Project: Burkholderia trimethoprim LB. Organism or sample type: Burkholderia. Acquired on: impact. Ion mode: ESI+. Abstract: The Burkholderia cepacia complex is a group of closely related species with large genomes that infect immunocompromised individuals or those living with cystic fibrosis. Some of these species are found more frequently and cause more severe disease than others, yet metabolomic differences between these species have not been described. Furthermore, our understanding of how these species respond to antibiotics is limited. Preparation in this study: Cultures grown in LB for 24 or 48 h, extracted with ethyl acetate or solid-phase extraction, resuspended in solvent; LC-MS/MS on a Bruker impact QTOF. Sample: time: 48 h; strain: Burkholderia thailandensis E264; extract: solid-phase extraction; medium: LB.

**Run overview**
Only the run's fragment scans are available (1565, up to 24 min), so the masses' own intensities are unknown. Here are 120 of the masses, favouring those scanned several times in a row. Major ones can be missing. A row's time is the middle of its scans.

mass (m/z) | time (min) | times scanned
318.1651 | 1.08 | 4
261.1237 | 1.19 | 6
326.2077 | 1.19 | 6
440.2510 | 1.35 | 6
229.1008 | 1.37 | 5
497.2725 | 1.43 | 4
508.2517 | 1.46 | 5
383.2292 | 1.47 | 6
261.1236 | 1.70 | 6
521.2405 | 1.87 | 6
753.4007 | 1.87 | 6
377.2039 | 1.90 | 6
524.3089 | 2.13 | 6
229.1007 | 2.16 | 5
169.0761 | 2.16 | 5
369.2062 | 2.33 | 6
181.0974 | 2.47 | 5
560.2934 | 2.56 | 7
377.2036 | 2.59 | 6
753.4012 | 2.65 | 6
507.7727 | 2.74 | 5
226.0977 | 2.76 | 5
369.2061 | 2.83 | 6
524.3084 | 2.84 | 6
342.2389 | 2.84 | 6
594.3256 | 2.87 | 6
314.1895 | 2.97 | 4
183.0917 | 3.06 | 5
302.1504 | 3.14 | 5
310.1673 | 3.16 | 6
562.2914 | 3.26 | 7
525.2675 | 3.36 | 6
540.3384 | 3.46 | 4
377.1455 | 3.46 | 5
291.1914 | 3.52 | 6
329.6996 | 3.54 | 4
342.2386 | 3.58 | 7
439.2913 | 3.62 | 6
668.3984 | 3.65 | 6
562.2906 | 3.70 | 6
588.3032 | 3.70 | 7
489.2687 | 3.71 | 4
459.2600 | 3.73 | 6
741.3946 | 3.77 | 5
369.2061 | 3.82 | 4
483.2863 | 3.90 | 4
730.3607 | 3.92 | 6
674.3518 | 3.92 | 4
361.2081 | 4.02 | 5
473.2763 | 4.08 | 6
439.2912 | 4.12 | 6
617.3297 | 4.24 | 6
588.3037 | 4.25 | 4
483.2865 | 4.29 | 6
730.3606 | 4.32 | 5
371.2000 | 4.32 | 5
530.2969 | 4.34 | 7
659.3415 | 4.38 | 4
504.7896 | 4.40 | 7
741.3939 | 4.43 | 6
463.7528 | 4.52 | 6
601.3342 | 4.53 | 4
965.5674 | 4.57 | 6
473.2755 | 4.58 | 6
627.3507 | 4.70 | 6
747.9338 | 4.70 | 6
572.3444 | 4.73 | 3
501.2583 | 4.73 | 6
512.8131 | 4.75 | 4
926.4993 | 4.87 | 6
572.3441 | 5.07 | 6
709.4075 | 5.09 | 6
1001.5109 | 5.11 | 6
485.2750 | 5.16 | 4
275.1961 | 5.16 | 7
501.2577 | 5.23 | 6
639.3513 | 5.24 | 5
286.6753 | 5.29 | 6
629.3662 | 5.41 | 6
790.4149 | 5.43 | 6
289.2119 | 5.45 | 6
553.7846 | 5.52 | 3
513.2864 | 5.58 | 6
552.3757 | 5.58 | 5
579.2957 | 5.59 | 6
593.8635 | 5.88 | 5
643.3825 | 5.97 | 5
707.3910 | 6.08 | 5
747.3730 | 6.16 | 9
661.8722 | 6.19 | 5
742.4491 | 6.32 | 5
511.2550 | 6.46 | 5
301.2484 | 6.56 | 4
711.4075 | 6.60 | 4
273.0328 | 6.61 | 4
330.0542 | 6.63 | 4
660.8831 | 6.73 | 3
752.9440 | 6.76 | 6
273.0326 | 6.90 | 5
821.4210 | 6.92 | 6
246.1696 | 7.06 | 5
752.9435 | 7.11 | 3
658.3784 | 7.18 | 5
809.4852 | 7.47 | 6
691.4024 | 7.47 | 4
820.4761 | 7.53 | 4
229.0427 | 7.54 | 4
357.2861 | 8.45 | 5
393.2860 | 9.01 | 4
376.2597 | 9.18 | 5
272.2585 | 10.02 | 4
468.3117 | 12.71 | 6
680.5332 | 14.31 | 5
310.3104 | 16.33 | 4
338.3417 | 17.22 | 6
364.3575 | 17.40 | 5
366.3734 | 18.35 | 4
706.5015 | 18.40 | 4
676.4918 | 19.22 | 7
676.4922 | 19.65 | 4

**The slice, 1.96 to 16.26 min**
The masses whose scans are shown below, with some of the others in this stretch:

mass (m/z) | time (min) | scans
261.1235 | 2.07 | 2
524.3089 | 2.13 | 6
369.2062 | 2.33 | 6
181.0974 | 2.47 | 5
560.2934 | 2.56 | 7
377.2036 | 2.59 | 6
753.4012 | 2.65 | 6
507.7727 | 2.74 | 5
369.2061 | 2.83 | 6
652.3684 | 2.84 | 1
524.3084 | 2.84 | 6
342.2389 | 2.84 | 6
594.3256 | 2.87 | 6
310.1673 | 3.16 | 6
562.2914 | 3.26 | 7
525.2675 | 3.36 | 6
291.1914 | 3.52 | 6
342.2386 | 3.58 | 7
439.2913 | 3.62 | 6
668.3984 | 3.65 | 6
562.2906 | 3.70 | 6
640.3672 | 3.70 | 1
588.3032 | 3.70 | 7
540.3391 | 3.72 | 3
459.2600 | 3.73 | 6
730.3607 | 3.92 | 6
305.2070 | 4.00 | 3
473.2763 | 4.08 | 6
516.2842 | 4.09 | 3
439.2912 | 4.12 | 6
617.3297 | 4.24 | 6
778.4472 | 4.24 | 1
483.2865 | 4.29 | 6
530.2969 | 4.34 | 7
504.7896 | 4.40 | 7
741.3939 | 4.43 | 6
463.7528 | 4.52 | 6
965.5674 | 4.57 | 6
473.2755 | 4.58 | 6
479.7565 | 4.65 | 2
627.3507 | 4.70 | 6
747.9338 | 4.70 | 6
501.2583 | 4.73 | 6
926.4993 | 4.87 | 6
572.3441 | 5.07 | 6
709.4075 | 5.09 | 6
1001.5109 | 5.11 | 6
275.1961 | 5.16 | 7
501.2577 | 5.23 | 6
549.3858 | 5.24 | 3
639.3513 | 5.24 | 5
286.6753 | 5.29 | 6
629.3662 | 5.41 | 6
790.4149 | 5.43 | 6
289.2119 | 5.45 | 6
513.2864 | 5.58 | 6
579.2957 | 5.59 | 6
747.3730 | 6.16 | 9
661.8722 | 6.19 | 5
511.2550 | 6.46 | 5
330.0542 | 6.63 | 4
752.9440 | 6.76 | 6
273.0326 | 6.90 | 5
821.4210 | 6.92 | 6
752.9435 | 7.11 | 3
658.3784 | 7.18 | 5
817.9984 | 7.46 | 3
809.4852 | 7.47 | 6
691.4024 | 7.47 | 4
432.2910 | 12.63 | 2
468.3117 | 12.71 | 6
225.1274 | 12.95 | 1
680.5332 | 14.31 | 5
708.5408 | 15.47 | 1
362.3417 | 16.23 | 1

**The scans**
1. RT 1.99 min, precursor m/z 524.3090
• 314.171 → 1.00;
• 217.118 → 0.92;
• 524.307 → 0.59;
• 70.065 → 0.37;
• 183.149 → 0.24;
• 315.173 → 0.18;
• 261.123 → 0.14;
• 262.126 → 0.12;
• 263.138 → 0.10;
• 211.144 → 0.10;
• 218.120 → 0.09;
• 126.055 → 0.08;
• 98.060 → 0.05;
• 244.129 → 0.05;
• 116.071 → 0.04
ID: C25H42N5O7+; most likely C25H41N5O7 as [M+H]+. No structure assigned. (p = 0.99). Class: Polypeptides.
Peaks:
  524.307: precursor
  314.171: C14H24N3O5+
  263.138: C14H19N2O3+
  261.123: C14H17N2O3+
  244.129: C10H18N3O4+
  217.118: C9H17N2O4+
  211.144: C11H19N2O2+
  126.055: C6H8NO2+
  116.071: C5H10NO2+
  98.060: C5H8NO+
  70.065: C4H8N+
Ranked candidates for C25H41N5O7 [M+H]+:
  CCC(C)C(NC(=O)C1CCCN1)C(=O)N1CCCC1C(=O)N1CCCC1C(=O)NC(C(=O)O)C(C)O (in silico), p=0.13
  other, p=0.87

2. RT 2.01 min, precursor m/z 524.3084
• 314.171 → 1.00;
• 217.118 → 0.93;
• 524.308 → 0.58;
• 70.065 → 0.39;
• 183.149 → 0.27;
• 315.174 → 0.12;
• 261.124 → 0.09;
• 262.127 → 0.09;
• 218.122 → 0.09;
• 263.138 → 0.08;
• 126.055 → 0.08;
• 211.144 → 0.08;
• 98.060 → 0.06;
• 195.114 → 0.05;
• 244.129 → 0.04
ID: C25H42N5O7+; most likely C25H41N5O7 as [M+H]+. No structure assigned. (p = 0.99). Class: Polypeptides.
Peaks:
  524.308: precursor
  314.171: C14H24N3O5+
  263.138: C14H19N2O3+
  262.127: C11H20NO6+
  244.129: C10H18N3O4+
  217.118: C9H17N2O4+
  211.144: C11H19N2O2+
  126.055: C6H8NO2+
  98.060: C5H8NO+
  70.065: C4H8N+
Ranked candidates for C25H41N5O7 [M+H]+:
  CCC(C)C(NC(=O)C1CCCN1)C(=O)N1CCCC1C(=O)N1CCCC1C(=O)NC(C(=O)O)C(C)O (in silico), p=0.13
  other, p=0.87

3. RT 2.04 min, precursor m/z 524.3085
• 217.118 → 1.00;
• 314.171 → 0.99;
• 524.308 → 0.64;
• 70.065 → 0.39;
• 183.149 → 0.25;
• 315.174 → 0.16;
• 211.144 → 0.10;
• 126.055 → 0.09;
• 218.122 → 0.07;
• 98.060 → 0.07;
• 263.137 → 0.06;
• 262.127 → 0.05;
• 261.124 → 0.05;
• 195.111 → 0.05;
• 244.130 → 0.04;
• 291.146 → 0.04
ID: C25H42N5O7+; most likely C25H41N5O7 as [M+H]+. No structure assigned. (p = 0.99). Class: Polypeptides.
Peaks:
  524.308: precursor
  314.171: C14H24N3O5+
  217.118: C9H17N2O4+
  211.144: C11H19N2O2+
  195.111: C10H15N2O2+
  126.055: C6H8NO2+
  98.060: C5H8NO+
  70.065: C4H8N+
Ranked candidates for C25H41N5O7 [M+H]+:
  CCC(C)C(NC(=O)C1CCCN1)C(=O)N1CCCC1C(=O)N1CCCC1C(=O)NC(C(=O)O)C(C)O (in silico), p=0.13
  other, p=0.87

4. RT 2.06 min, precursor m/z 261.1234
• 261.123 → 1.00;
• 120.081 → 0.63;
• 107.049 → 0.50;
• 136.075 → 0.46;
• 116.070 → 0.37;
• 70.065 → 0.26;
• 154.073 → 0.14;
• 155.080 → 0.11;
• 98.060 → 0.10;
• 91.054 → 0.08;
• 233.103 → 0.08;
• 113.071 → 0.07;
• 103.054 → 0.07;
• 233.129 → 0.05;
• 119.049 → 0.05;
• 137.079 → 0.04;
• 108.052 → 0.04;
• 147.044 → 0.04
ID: Composition C14H17N2O3+; not identified further. (p = 1.00). Class: Carboxylic acids and derivatives. May be an in-source fragment.
Peaks:
  261.123: precursor
  233.129: C13H17N2O2+
  233.103: C13H15NO3+•
  155.080: C7H11N2O2+
  154.073: C7H10N2O2+•
  147.044: C9H7O2+
  136.075: C8H10NO+
  119.049: C8H7O+
  116.070: C5H10NO2+
  113.071: C5H9N2O+
  107.049: C7H7O+
  103.054: C8H7+
  98.060: C5H8NO+
  91.054: C7H7+
  70.065: C4H8N+

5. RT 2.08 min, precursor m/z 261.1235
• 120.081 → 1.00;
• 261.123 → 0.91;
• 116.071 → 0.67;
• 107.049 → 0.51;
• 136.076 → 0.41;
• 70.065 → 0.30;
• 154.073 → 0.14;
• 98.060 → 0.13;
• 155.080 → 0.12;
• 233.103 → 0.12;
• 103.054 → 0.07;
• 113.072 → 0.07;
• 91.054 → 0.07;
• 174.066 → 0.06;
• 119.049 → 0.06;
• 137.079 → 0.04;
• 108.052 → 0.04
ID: Composition C14H17N2O3+; not identified further. (p = 1.00). Class: Carboxylic acids and derivatives. May be an in-source fragment.
Peaks:
  261.123: precursor
  233.103: C13H15NO3+•
  155.080: C7H11N2O2+
  154.073: C7H10N2O2+•
  136.076: C8H10NO+
  119.049: C8H7O+
  116.071: C5H10NO2+
  113.072: C5H9N2O+
  107.049: C7H7O+
  103.054: C8H7+
  98.060: C5H8NO+
  91.054: C7H7+
  70.065: C4H8N+

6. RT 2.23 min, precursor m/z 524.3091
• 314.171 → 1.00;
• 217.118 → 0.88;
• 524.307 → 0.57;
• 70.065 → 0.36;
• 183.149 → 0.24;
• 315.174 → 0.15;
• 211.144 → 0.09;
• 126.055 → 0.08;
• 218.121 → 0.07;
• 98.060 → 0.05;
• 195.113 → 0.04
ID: C25H42N5O7+; most likely C25H41N5O7 as [M+H]+. No structure assigned. (p = 0.99). Class: Polypeptides.
Peaks:
  524.307: precursor
  314.171: C14H24N3O5+
  217.118: C9H17N2O4+
  211.144: C11H19N2O2+
  195.113: C10H15N2O2+
  126.055: C6H8NO2+
  98.060: C5H8NO+
  70.065: C4H8N+
Ranked candidates for C25H41N5O7 [M+H]+:
  CCC(C)C(NC(=O)C1CCCN1)C(=O)N1CCCC1C(=O)N1CCCC1C(=O)NC(C(=O)O)C(C)O (in silico), p=0.13
  other, p=0.87

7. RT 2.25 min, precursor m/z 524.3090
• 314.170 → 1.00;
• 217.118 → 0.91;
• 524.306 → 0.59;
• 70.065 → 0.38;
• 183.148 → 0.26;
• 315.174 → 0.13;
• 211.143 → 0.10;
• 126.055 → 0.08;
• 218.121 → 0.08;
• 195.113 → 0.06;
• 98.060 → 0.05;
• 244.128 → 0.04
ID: C25H42N5O7+; most likely C25H41N5O7 as [M+H]+. No structure assigned. (p = 0.99). Class: Polypeptides.
Peaks:
  524.306: precursor
  314.170: C14H24N3O5+
  244.128: C10H18N3O4+
  217.118: C9H17N2O4+
  211.143: C11H19N2O2+
  195.113: C10H15N2O2+
  126.055: C6H8NO2+
  98.060: C5H8NO+
  70.065: C4H8N+
Ranked candidates for C25H41N5O7 [M+H]+:
  CCC(C)C(NC(=O)C1CCCN1)C(=O)N1CCCC1C(=O)N1CCCC1C(=O)NC(C(=O)O)C(C)O (in silico), p=0.13
  other, p=0.87

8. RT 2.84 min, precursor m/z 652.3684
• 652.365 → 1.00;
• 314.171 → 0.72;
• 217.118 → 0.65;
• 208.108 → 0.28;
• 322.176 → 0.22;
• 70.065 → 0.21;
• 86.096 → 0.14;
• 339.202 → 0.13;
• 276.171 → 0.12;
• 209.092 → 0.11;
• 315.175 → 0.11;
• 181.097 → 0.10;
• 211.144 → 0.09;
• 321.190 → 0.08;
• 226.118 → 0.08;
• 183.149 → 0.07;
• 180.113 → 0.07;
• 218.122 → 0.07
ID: C30H50N7O9+; most likely C30H49N7O9 as [M+H]+. No structure assigned. (p = 0.95). Class: Polypeptides.
Peaks:
  652.365: precursor
  339.202: C16H27N4O4+
  276.171: C15H22N3O2+
  226.118: C10H16N3O3+
  217.118: C9H17N2O4+
  211.144: C11H19N2O2+
  209.092: C10H13N2O3+
  208.108: C10H14N3O2+
  181.097: C9H13N2O2+
  180.113: C9H14N3O+
  86.096: C5H12N+
  70.065: C4H8N+
Ranked candidates for C30H49N7O9 [M+H]+:
  CC(C)CC(NC(=O)C1CCCN1C(=O)C(N)CCC(N)=O)C(=O)N1CCCC1C(=O)N1CCCC1C(=O)NC(C(=O)O)C(C)O (in silico), p=0.16
  other, p=0.84

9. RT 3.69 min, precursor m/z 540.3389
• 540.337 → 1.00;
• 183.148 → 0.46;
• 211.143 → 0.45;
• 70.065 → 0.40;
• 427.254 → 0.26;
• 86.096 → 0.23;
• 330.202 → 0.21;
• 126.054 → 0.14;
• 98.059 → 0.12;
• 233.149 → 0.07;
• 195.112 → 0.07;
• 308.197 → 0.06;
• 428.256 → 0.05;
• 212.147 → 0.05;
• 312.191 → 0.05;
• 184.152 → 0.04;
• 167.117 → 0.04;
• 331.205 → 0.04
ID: C26H46N5O7+; most likely C26H45N5O7 as [M+H]+. No structure assigned. (p = 0.97). Class: Polypeptides.
Peaks:
  540.337: precursor
  427.254: C20H35N4O6+
  330.202: C15H28N3O5+
  312.191: C15H26N3O4+
  308.197: C16H26N3O3+
  233.149: C10H21N2O4+
  211.143: C11H19N2O2+
  195.112: C10H15N2O2+
  167.117: C9H15N2O+
  126.054: C6H8NO2+
  98.059: C5H8NO+
  86.096: C5H12N+
  70.065: C4H8N+
Ranked candidates for C26H45N5O7 [M+H]+:
  CCC(C)C(N)C(=O)N1CCCC1C(=O)N1CCCC1C(=O)NC(CC(C)C)C(=O)NC(C(=O)O)C(C)O, p=0.46
  CCC(C)C(N)C(=O)N1CCCC1C(=O)N1CCCC1C(=O)NC(C(=O)NC(C(=O)O)C(C)O)C(C)CC (in silico), p=0.04
  CC(C)CC(N)C(=O)N1CCCC1C(=O)N1CCCC1C(=O)NC(CC(C)C)C(=O)NC(C(=O)O)C(C)O (in silico), p=0.03
  other, p=0.47

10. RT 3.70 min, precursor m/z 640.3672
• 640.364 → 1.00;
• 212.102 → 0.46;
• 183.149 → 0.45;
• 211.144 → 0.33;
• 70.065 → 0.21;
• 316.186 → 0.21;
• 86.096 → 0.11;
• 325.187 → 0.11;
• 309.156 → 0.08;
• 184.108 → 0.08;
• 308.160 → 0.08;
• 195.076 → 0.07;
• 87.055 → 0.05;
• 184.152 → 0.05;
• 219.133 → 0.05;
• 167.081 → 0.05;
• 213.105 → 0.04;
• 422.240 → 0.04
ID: C29H50N7O9+; most likely C29H49N7O9 as [M+H]+. No structure assigned. (p = 1.00). Class: Polypeptides.
Peaks:
  640.364: precursor
  422.240: C20H32N5O5+
  325.187: C15H25N4O4+
  219.133: C9H19N2O4+
  212.102: C9H14N3O3+
  211.144: C11H19N2O2+
  195.076: C9H11N2O3+
  184.108: C8H14N3O2+
  167.081: C8H11N2O2+
  87.055: C3H7N2O+
  86.096: C5H12N+
  70.065: C4H8N+

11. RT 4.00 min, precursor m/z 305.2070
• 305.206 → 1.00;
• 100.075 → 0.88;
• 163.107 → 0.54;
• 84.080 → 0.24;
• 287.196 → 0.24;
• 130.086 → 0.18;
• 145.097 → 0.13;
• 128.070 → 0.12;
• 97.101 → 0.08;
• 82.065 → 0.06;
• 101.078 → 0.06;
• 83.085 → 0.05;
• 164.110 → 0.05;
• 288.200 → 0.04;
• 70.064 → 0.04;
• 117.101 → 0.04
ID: C14H29N2O5+; most likely C14H28N2O5 as [M+H]+. No structure assigned. (p = 0.99). Class: Carboxylic acids and derivatives.
Peaks:
  305.206: precursor
  287.196: C14H27N2O4+
  163.107: C6H15N2O3+
  145.097: C6H13N2O2+
  130.086: C6H12NO2+
  128.070: C6H10NO2+
  117.101: C5H13N2O+
  100.075: C5H10NO+
  97.101: C7H13+
  84.080: C5H10N+
  83.085: C6H11+
  82.065: C5H8N+
  70.064: C4H8N+

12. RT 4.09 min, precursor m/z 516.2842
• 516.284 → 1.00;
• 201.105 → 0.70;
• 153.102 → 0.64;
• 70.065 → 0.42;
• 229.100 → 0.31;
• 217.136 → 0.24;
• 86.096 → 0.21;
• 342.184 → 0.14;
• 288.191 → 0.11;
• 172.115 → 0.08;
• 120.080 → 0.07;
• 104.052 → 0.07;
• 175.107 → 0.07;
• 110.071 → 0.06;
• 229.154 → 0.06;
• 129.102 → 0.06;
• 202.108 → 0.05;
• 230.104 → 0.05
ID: C23H42N5O6S+; most likely C23H41N5O6S as [M+H]+. No structure assigned. (p = 1.00). Class: Polypeptides.
Peaks:
  516.284: precursor
  342.184: C16H28N3O3S+
  288.191: C13H26N3O4+
  229.154: C11H21N2O3+
  217.136: C10H21N2OS+
  201.105: C9H17N2OS+
  175.107: C7H15N2O3+
  172.115: C9H18NS+
  153.102: C8H13N2O+
  129.102: C6H13N2O+
  110.071: C5H8N3+
  104.052: C4H10NS+
  86.096: C5H12N+
  70.065: C4H8N+
Ranked candidates for C23H41N5O6S [M+H]+:
  CSCCC(NC(=O)C1CCCN1)C(=O)NC(CC(C)C)C(=O)NCC(=O)NC(C(=O)O)C(C)C (in silico), p=0.13
  CCC(C)C(NC(=O)C(CCSC)NC(=O)C1CCCN1)C(=O)NCC(=O)NC(C(=O)O)C(C)C (in silico), p=0.03
  other, p=0.84

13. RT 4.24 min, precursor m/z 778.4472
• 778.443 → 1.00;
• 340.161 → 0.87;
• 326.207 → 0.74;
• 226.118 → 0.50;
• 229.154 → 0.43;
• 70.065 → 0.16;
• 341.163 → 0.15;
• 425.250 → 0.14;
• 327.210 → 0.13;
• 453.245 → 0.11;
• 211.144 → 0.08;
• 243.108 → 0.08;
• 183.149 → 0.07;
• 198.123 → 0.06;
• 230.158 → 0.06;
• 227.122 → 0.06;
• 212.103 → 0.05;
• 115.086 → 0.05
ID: C36H60N9O10+; most likely C36H59N9O10 as [M+H]+. No structure assigned. (p = 0.94). Class: Polypeptides.
Peaks:
  778.443: precursor
  243.108: C9H15N4O4+
  229.154: C11H21N2O3+
  226.118: C10H16N3O3+
  212.103: C9H14N3O3+
  211.144: C11H19N2O2+
  198.123: C9H16N3O2+
  115.086: C5H11N2O+
  70.065: C4H8N+

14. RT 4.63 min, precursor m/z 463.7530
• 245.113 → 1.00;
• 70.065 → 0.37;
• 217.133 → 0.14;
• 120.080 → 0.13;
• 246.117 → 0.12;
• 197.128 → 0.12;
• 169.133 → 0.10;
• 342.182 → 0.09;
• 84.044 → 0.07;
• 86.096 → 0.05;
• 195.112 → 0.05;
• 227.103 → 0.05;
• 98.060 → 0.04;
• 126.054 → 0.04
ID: Low-mass fragments fit 169.133 C9H17N2O+, 86.096 C5H12N+, 84.044 C4H6NO+, 70.065 C4H8N+.

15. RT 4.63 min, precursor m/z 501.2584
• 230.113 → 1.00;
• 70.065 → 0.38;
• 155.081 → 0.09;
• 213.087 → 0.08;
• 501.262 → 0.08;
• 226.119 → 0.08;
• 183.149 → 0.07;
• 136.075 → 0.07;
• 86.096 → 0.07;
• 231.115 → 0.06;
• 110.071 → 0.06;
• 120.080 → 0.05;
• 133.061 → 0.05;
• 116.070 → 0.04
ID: Low-mass fragments fit 155.081 C7H11N2O2+, 136.075 C8H10NO+, 110.071 C5H8N3+, 86.096 C5H12N+, 70.065 C4H8N+.

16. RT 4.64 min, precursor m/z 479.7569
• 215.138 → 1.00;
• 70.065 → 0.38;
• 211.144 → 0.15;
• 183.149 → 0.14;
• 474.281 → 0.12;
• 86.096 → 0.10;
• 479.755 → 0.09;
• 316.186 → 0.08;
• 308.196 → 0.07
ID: Low-mass fragments fit 86.096 C5H12N+, 70.065 C4H8N+.

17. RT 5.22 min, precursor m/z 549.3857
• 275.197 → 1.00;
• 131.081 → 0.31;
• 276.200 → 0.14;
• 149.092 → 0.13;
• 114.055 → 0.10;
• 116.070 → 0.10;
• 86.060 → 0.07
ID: Composition C26H53N4O8+; not identified further. (p = 0.98). Class: Carboxylic acids and derivatives.
Peaks:
  275.197: C13H27N2O4+
  149.092: C5H13N2O3+
  131.081: C5H11N2O2+
  116.070: C5H10NO2+
  114.055: C5H8NO2+
  86.060: C4H8NO+

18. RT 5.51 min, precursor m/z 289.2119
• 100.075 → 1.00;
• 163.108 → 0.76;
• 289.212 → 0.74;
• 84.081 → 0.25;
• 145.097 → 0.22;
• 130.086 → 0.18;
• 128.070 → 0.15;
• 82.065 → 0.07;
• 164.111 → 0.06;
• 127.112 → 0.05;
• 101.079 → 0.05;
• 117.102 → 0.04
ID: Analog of Lys-C8:0 (CCCCCCCC(=O)NC(CCCCN)C(=O)O); mass difference +15.9949, +O. 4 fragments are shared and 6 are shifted. That gives C14H28N2O4 ([M+H]+). Treat the relationship as a lead only.
Peaks:
  289.212: precursor
  163.108: C6H15N2O3+
  145.097: C6H13N2O2+
  130.086: C6H12NO2+
  128.070: C6H10NO2+
  127.112: C8H15O+
  100.075: C5H10NO+
  84.081: C5H10N+

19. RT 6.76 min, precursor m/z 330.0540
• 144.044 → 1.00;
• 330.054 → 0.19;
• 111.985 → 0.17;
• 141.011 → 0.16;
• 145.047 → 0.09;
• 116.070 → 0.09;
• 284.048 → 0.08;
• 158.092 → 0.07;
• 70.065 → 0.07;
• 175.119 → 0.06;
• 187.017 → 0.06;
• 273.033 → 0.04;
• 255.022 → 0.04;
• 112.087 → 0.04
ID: Composition C15H12N3O4S+; not identified further. (p = 1.00). Class: Carboxylic acids and derivatives.
Peaks:
  330.054: precursor
  284.048: C14H10N3O2S+
  273.033: C13H9N2O3S+
  255.022: C13H7N2O2S+
  144.044: C9H6NO+
  141.011: C5H5N2OS+
  111.985: C4H2NOS+

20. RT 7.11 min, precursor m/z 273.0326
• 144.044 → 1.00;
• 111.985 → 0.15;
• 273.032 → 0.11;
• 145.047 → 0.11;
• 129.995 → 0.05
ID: Likely Indolokine A5, O=C(O)c1csc(C(=O)c2c[nH]c3ccccc23)n1 (C13H8N2O3S, [M+H]+). (p = 0.74). Class: Indoles and derivatives.
Peaks:
  273.032: precursor
  144.044: C9H6NO+
  129.995: C4H4NO2S+
  111.985: C4H2NOS+
Ranked candidates for C13H8N2O3S [M+H]+:
  Indolokine A5, O=C(O)c1csc(C(=O)c2c[nH]c3ccccc23)n1, p=0.74
  1H-indole-3-carbonyl 1,3-thiazole-4-carboxylate, O=C(OC(=O)c1c[nH]c2ccccc12)c1cscn1, p=0.03
  other, p=0.23

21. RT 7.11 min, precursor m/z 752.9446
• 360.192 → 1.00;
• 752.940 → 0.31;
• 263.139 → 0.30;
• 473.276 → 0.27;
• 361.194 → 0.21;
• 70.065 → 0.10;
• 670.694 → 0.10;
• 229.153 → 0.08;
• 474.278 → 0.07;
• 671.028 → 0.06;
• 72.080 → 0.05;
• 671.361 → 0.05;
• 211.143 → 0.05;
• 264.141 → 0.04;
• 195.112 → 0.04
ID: Low-mass fragments fit 72.080 C4H10N+, 70.065 C4H8N+.

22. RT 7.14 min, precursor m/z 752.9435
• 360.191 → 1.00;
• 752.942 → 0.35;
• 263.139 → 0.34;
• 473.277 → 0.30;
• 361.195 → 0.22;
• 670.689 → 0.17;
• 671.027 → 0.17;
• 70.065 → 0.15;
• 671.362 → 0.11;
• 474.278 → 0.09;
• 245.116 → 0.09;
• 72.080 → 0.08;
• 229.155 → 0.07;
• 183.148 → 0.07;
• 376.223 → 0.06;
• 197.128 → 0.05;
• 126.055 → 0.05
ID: Low-mass fragments fit 72.080 C4H10N+, 70.065 C4H8N+.

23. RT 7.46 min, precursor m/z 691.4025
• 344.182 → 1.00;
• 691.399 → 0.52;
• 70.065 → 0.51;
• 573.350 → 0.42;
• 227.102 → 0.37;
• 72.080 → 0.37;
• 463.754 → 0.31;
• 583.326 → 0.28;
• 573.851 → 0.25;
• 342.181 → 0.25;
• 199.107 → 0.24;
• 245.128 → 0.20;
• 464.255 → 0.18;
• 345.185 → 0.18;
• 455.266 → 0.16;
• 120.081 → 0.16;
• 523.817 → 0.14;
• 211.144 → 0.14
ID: Low-mass fragments fit 72.080 C4H10N+, 70.065 C4H8N+.

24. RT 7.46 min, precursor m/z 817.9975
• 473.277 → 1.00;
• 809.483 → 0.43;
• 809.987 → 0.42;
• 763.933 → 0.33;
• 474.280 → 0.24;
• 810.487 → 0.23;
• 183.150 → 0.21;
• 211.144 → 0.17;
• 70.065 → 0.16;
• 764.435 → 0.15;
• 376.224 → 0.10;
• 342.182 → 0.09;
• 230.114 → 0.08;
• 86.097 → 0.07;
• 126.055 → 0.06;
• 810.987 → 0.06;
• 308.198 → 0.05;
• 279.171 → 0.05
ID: Low-mass fragments fit 126.055 C6H8NO2+, 86.097 C5H12N+, 70.065 C4H8N+.

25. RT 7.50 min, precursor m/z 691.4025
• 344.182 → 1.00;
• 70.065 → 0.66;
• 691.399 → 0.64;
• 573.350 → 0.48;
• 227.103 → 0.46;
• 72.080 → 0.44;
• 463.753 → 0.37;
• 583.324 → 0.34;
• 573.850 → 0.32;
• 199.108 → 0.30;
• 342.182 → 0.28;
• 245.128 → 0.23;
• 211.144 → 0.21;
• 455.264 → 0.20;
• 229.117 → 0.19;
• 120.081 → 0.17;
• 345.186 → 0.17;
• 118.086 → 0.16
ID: Low-mass fragments fit 118.086 C5H12NO2+, 72.080 C4H10N+, 70.065 C4H8N+.

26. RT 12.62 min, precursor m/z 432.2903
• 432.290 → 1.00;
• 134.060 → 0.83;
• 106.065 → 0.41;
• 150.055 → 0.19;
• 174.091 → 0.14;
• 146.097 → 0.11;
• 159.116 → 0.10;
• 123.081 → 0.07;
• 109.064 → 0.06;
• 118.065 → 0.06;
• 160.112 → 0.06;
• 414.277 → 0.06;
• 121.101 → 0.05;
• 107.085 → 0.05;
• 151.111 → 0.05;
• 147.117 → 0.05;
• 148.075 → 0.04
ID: Formula only (level 4): ion C29H38NO2+; adduct uncertain.
Peaks:
  432.290: precursor
  414.277: C29H36NO+
  174.091: C11H12NO+
  160.112: C11H14N+
  159.116: C12H15+
  151.111: C10H15O+
  150.055: C8H8NO2+
  148.075: C9H10NO+
  147.117: C11H15+
  134.060: C8H8NO+
  123.081: C8H11O+
  121.101: C9H13+
  118.065: C8H8N+
  109.064: C7H9O+
  107.085: C8H11+
  106.065: C7H8N+

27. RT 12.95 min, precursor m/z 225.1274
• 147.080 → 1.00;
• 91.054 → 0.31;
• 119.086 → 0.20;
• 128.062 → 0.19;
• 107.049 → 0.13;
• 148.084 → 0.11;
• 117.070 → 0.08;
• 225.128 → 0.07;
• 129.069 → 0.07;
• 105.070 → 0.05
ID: Composition C16H17O+; not identified further. (p = 1.00).
Peaks:
  225.128: precursor
  147.080: C10H11O+
  129.069: C10H9+
  128.062: C10H8+•
  119.086: C9H11+
  117.070: C9H9+
  107.049: C7H7O+
  105.070: C8H9+
  91.054: C7H7+

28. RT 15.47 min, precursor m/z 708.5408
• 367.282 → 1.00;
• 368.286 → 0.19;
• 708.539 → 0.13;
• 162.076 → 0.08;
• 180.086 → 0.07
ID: Composition C41H74NO8+; not identified further. (p = 0.98). Class: Prenol lipids.
Peaks:
  708.539: precursor
  367.282: C22H39O4+
  180.086: C6H14NO5+
  162.076: C6H12NO4+

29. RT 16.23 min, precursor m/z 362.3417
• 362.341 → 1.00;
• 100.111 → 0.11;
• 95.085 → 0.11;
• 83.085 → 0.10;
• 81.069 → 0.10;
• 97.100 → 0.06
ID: C24H44NO+; most likely C24H43NO as [M+H]+. No structure assigned. (p = 0.98). Class: Fatty Acyls.
Peaks:
  362.341: precursor
  100.111: C6H14N+
  97.100: C7H13+
  95.085: C7H11+
  83.085: C6H11+
  81.069: C6H9+

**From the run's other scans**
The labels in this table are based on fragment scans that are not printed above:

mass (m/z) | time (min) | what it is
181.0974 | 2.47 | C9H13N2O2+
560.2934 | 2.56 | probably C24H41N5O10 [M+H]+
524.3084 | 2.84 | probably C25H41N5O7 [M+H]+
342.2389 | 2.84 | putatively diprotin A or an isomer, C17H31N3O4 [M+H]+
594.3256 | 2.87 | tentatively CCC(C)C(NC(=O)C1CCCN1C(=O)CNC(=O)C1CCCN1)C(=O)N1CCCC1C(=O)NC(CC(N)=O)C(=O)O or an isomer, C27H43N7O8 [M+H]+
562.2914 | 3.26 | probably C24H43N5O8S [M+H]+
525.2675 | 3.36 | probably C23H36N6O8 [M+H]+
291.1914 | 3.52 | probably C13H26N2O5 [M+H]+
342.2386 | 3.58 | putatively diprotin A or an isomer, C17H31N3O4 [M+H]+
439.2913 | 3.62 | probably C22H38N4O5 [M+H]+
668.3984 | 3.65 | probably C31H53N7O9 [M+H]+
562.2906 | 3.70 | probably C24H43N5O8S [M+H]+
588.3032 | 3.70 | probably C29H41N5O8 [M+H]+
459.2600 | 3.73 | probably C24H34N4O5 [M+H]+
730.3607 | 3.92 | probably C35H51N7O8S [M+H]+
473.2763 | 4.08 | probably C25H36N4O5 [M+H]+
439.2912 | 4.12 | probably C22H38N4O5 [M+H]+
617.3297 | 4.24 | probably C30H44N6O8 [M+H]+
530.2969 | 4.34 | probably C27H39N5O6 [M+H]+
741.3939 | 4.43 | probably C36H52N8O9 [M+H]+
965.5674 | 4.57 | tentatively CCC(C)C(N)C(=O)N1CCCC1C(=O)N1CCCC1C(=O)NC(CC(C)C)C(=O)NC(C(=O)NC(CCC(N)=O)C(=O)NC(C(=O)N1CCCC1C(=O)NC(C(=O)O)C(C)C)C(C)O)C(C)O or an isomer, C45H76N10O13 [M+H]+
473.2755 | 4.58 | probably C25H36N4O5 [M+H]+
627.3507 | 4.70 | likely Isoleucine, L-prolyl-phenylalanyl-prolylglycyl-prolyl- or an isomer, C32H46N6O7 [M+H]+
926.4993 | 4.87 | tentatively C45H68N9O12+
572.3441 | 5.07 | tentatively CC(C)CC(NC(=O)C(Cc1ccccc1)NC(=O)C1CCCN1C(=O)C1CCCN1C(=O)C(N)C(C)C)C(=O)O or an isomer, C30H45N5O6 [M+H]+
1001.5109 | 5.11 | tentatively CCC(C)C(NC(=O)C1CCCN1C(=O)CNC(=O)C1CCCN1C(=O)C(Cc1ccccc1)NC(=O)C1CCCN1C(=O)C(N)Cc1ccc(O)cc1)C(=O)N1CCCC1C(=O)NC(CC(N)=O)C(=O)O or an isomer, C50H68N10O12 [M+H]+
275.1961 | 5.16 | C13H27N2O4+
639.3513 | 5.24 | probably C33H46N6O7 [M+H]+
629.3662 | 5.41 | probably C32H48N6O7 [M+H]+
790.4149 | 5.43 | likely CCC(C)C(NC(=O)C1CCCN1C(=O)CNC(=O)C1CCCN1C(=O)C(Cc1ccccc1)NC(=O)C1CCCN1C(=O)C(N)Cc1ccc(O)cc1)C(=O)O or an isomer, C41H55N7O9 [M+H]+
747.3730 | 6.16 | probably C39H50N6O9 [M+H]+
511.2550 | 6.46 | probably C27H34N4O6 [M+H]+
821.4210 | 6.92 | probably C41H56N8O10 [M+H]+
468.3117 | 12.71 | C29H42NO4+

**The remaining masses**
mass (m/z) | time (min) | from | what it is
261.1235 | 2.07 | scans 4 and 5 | C14H17N2O3+
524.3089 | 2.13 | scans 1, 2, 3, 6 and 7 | probably C25H41N5O7 [M+H]+
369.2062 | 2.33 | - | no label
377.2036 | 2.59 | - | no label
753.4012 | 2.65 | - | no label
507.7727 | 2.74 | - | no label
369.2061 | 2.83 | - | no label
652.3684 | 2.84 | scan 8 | probably C30H49N7O9 [M+H]+
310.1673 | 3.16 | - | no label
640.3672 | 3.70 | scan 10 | probably C29H49N7O9 [M+H]+
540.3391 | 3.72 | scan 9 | probably C26H45N5O7 [M+H]+
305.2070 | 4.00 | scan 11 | probably C14H28N2O5 [M+H]+
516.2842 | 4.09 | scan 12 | probably C23H41N5O6S [M+H]+
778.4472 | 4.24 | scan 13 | probably C36H59N9O10 [M+H]+
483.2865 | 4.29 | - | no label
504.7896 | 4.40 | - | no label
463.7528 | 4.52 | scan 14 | no label
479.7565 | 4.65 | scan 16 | no label
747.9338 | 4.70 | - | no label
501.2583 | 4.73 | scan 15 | no label
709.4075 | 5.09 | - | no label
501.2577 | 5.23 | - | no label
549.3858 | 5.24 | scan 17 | C26H53N4O8+
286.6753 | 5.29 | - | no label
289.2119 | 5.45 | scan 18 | probably C14H28N2O4 [M+H]+
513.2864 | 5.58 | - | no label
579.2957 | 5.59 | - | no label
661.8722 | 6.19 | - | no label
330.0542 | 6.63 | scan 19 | C15H12N3O4S+
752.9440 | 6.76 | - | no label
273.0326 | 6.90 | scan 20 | likely Indolokine A5, C13H8N2O3S [M+H]+
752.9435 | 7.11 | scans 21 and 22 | no label
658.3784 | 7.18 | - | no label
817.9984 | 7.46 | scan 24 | no label
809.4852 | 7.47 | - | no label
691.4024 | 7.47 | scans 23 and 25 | no label
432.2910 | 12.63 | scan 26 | C29H38NO2+
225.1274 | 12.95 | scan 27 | C16H17O+
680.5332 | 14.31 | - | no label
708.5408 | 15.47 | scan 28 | C41H74NO8+
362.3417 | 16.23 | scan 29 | probably C24H43NO [M+H]+